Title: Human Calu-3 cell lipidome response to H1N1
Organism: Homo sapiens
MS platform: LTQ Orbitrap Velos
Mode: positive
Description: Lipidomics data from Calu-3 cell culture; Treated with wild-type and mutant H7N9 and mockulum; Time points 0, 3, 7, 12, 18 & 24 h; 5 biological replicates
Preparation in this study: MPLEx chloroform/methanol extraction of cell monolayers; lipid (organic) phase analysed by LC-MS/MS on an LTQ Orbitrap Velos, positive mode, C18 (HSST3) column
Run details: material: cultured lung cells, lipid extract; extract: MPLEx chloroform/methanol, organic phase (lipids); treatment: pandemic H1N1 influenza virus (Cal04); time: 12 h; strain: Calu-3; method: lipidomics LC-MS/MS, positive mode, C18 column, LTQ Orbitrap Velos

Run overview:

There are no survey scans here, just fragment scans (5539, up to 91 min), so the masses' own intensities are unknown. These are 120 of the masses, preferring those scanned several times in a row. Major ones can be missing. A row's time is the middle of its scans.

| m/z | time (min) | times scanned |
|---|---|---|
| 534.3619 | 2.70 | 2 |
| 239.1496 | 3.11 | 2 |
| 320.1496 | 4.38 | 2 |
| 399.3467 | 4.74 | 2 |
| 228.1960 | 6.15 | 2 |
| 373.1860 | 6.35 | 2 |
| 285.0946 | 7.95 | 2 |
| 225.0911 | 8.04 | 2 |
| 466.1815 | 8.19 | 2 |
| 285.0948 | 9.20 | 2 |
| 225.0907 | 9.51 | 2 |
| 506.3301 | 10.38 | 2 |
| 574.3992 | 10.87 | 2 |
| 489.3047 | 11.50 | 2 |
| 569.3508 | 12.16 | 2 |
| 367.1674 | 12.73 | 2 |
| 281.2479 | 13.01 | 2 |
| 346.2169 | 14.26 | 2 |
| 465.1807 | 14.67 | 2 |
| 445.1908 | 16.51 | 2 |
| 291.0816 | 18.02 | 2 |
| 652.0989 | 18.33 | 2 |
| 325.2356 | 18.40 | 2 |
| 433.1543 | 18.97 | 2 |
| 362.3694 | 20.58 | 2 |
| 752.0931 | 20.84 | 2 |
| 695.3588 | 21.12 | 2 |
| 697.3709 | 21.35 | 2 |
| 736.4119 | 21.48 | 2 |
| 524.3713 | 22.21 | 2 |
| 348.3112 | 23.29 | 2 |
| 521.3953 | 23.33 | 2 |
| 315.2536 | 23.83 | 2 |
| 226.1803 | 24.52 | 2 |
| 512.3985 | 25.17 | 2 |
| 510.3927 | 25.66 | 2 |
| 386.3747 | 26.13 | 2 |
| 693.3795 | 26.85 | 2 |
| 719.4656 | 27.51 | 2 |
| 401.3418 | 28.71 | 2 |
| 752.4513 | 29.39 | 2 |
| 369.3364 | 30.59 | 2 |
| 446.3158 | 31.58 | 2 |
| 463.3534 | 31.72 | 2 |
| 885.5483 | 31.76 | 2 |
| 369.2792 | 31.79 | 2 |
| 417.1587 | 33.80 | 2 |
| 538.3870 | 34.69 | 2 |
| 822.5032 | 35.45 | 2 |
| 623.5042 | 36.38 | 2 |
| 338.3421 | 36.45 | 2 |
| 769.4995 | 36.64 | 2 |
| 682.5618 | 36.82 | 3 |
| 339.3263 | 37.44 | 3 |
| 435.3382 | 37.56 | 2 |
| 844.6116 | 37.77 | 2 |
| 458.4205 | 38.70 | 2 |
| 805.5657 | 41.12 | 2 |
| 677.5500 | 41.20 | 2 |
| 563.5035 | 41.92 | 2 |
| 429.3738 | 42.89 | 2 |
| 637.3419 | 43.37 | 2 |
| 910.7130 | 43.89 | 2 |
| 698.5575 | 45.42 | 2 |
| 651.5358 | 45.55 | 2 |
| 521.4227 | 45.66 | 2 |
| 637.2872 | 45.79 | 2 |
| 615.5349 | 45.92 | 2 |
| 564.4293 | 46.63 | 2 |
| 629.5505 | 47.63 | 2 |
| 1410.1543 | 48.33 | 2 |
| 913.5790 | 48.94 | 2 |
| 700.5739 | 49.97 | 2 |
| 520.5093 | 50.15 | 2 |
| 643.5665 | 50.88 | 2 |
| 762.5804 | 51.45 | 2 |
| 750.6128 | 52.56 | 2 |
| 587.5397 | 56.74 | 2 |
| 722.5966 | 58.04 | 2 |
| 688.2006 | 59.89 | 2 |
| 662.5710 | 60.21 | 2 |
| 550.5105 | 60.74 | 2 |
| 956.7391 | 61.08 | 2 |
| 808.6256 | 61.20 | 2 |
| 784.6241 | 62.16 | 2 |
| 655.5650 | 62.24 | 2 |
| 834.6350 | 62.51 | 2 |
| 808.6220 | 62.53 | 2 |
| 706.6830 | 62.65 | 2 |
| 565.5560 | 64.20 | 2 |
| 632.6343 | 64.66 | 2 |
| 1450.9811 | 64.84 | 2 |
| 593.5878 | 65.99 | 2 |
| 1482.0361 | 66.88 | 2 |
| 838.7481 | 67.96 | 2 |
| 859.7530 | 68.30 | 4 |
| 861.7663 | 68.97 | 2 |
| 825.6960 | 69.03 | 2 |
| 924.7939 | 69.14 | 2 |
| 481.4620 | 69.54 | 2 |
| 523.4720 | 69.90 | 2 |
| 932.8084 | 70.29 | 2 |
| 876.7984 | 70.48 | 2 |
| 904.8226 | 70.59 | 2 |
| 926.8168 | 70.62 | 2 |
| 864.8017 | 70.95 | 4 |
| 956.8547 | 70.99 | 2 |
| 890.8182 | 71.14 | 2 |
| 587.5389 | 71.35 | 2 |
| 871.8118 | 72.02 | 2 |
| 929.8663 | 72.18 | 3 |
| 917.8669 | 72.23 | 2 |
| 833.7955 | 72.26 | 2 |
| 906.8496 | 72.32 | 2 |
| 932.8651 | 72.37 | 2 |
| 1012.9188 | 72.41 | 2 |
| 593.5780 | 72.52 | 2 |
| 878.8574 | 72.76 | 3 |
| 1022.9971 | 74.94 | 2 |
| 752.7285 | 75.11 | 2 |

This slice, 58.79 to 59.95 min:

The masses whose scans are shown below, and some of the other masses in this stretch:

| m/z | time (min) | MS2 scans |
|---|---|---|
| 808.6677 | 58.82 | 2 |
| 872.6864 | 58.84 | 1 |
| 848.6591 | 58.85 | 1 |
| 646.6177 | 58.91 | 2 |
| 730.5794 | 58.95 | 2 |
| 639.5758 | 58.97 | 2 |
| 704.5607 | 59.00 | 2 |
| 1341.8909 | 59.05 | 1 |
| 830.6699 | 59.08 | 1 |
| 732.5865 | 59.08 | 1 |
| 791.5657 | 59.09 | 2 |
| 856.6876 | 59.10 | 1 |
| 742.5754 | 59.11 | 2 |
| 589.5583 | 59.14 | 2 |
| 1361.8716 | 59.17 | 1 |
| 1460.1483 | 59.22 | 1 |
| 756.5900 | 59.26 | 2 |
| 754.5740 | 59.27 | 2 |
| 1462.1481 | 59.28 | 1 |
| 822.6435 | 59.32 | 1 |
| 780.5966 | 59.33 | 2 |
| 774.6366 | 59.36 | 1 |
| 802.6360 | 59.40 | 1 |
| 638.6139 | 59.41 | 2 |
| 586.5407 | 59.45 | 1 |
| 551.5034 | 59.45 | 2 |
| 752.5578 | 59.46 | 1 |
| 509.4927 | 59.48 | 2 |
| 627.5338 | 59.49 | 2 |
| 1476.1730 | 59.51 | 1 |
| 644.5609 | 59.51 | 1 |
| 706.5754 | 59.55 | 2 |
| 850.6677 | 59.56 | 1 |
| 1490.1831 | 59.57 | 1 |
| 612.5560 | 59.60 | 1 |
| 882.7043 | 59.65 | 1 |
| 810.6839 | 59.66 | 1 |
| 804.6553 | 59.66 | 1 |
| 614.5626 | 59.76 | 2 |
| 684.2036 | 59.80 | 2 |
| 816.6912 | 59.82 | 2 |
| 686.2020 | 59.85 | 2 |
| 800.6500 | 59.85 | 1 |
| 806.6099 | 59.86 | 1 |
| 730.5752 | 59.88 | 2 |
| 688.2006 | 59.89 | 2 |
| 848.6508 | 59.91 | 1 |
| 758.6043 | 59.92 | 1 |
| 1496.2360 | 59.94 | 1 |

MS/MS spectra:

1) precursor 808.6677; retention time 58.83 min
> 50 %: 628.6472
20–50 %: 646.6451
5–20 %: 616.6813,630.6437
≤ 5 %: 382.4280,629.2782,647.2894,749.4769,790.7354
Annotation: Ion formula C48H90NO8+; adduct and structure open. A better scan would help confirm this.

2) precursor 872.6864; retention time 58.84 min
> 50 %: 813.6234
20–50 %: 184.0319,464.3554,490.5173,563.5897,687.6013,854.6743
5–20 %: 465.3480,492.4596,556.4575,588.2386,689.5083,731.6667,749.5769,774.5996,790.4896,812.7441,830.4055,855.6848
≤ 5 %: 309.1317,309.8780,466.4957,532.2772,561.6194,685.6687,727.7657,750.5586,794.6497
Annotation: Losses from the precursor: H2O to 854.6743, C2H8NO4P to 731.6667.

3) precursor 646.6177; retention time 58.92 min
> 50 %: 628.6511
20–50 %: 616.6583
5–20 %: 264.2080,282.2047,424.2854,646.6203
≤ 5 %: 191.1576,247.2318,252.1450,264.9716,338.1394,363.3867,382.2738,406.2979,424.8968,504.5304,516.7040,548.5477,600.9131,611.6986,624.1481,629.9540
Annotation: Ion formula probably C42H80NO3+. A better scan would help confirm this. Some main peaks are unassigned, so the spectrum may be mixed.

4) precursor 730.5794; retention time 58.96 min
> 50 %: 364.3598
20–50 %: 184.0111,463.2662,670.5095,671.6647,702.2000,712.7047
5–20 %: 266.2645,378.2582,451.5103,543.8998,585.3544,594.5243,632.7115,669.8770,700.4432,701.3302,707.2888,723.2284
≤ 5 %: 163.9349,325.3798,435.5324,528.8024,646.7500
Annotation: Ion formula C41H81NO7P+; adduct and structure open. A better scan would help confirm this.

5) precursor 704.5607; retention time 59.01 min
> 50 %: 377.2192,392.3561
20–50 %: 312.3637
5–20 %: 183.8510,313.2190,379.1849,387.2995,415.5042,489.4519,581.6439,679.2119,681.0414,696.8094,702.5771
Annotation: Ion formula C39H79NO7P+; adduct and structure open. A better scan would help confirm this.

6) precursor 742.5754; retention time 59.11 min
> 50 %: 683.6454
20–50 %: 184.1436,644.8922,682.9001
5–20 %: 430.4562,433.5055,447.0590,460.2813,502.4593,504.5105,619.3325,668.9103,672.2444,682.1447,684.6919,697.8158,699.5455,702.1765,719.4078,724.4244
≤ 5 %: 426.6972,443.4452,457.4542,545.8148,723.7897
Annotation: Ion formula probably C42H81NO7P+.

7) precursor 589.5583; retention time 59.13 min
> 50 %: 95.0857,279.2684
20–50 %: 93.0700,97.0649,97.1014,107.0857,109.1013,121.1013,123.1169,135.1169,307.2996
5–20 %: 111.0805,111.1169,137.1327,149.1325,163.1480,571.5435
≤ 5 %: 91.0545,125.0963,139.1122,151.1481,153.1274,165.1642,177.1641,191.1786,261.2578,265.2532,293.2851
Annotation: Likely formula C39H72O3 ([M+H]+, ion C39H73O3+).
Annotated peaks: 93.0700 C7H9+; 95.0857 C7H11+; 97.0649 C6H9O+; 97.1014 C7H13+; 107.0857 C8H11+; 109.1013 C8H13+; 111.0805 C7H11O+; 111.1169 C8H15+; 121.1013 C9H13+; 123.1169 C9H15+; 135.1169 C10H15+; 137.1327 C10H17+; 149.1325 C11H17+; 163.1480 C12H19+; 265.2532 C18H33O+; 279.2684 C19H35O+; 293.2851 C20H37O+; 307.2996 C21H39O+; 571.5435 C39H71O2+ (H2O lost)

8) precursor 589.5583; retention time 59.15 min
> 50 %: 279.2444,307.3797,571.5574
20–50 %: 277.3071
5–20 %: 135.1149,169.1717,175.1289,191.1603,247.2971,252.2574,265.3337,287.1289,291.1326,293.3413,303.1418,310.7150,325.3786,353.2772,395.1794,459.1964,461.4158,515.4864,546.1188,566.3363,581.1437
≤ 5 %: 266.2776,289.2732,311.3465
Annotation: Ion formula C39H73O3+; adduct and structure open. A better scan would help confirm this.

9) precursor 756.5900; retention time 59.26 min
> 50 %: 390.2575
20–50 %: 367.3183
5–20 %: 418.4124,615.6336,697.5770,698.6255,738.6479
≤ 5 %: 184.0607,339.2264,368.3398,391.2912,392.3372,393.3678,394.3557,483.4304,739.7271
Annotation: Probably PE O-38:3, C43H82NO7P, as [M+H]+.

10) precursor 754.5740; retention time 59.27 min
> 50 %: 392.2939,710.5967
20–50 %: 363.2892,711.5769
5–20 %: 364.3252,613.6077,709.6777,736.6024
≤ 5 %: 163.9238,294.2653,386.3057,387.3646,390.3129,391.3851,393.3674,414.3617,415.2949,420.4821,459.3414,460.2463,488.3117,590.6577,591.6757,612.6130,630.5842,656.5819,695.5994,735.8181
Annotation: Ion formula probably C43H81NO7P+. A better scan would help confirm this.

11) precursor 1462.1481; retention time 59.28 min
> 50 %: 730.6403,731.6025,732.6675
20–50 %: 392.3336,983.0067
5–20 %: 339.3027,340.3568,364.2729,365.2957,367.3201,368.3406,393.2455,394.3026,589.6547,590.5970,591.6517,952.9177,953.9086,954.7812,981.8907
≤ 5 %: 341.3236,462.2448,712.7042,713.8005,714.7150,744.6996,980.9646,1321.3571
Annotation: Ion formula probably C80H164N2NaO14P2+. This ion alone may not settle the call. Some main peaks are unassigned, so the spectrum may be mixed.

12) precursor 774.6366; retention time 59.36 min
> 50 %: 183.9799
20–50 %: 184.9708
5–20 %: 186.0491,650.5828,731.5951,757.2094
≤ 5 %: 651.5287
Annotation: Ion formula probably C44H89NO7P+.

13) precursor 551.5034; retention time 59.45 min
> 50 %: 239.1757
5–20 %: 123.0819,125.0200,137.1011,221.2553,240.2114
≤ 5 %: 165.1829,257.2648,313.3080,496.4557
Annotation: Ion formula C35H67O4+; adduct and structure open. A better scan would help confirm this.

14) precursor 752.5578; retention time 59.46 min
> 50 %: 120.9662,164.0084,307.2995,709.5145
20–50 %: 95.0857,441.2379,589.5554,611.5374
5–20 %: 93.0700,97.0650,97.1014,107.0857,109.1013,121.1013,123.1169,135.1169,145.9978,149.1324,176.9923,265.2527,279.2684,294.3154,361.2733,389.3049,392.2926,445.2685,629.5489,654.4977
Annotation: Losses from the precursor: C2H8NO4P to 611.5374. Low-mass fragments fit 149.1324 C11H17+, 135.1169 C10H15+, 123.1169 C9H15+, 121.1013 C9H13+, 109.1013 C8H13+, 107.0857 C8H11+, 97.1014 C7H13+, 97.0650 C6H9O+, 95.0857 C7H11+, 93.0700 C7H9+.

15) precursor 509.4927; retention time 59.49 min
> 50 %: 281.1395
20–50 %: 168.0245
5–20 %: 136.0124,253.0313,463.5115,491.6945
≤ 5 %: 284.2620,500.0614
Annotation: Ion formula probably C33H65O3+. A better scan would help confirm this.

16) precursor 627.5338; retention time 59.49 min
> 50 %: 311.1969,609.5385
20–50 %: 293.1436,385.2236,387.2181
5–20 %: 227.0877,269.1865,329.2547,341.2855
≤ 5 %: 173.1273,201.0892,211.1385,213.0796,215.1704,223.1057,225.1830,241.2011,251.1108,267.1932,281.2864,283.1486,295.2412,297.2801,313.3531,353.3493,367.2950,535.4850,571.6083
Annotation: Ion formula C41H71O4+; adduct and structure open. A better scan would help confirm this. Some main peaks are unassigned, so the spectrum may be mixed.

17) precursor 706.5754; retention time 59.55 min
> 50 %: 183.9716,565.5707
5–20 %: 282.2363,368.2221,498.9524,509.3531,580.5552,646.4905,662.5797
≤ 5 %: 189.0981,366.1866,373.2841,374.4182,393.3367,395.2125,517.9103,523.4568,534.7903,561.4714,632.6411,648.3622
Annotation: Ion formula C39H81NO7P+; adduct and structure open. A better scan would help confirm this.

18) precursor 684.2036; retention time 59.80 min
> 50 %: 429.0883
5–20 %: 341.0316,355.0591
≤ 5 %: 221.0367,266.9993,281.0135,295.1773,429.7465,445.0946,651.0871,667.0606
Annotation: Reads as siloxane background ion. A better scan would help confirm this.

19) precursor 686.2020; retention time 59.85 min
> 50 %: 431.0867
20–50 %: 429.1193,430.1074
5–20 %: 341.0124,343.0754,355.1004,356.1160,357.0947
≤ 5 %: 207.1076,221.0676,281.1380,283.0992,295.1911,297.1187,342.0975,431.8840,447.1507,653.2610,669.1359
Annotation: Reads as siloxane background ion. A better scan would help confirm this.

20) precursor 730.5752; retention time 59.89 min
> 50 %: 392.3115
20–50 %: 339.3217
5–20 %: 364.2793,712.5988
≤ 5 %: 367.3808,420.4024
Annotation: Ion formula C41H81NO7P+; adduct and structure open. A better scan would help confirm this.

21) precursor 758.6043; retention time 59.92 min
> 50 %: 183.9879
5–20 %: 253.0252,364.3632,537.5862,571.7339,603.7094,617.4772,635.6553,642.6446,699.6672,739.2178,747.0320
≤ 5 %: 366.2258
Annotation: Formula candidates: C43H85NO7P+ 0.17.

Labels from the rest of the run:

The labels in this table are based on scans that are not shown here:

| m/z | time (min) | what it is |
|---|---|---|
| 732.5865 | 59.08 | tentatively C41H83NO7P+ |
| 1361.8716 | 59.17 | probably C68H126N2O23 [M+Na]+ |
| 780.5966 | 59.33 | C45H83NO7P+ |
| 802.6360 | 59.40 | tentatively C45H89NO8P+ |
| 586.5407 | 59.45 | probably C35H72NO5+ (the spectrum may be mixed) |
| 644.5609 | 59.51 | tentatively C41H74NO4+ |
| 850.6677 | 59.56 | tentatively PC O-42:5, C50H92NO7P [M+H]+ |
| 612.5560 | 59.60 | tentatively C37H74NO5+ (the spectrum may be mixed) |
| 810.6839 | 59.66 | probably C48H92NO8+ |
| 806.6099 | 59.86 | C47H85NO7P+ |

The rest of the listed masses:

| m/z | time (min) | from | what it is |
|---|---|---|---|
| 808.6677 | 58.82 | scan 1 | probably C48H90NO8+ |
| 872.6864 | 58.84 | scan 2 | unassigned |
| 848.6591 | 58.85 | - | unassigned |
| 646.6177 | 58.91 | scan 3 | tentatively C42H80NO3+ (the spectrum may be mixed) |
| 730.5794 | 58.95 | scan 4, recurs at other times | probably C41H81NO7P+ (perhaps background, or a peak's tail) |
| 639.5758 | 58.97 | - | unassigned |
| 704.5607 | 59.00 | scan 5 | probably C39H79NO7P+ |
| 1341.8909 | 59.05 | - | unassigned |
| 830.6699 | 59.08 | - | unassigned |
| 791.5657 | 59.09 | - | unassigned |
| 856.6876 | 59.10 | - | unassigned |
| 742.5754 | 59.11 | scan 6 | tentatively C42H81NO7P+ |
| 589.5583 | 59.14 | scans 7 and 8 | probably C39H72O3 [M+H]+ |
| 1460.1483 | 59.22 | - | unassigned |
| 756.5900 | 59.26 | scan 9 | likely PE O-38:3, C43H82NO7P [M+H]+ |
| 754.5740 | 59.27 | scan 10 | tentatively C43H81NO7P+ |
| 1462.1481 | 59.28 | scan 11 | tentatively C80H164N2NaO14P2+ (the spectrum may be mixed) |
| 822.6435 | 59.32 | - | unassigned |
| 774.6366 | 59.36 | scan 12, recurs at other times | tentatively C44H89NO7P+ (perhaps background, or a peak's tail) |
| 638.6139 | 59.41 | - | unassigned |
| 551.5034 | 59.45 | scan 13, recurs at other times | probably C35H67O4+ (perhaps background, or a peak's tail) |
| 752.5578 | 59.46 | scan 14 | unassigned |
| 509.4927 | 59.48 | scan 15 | tentatively C33H65O3+ |
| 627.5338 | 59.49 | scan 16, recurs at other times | probably C41H71O4+ (the spectrum may be mixed) (perhaps background, or a peak's tail) |
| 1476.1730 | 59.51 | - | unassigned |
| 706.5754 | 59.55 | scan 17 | probably C39H81NO7P+ |
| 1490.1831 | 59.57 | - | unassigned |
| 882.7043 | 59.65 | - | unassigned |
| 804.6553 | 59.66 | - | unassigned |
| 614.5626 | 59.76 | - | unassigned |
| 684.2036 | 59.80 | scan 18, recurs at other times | probably a siloxane background ion (perhaps background, or a peak's tail) |
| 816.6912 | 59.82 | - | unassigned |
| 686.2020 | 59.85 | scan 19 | probably a siloxane background ion |
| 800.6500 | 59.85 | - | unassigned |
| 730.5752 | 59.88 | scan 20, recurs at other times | probably C41H81NO7P+ (perhaps background, or a peak's tail) |
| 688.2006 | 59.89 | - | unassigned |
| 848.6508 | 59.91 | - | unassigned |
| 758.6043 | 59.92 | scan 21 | unassigned |
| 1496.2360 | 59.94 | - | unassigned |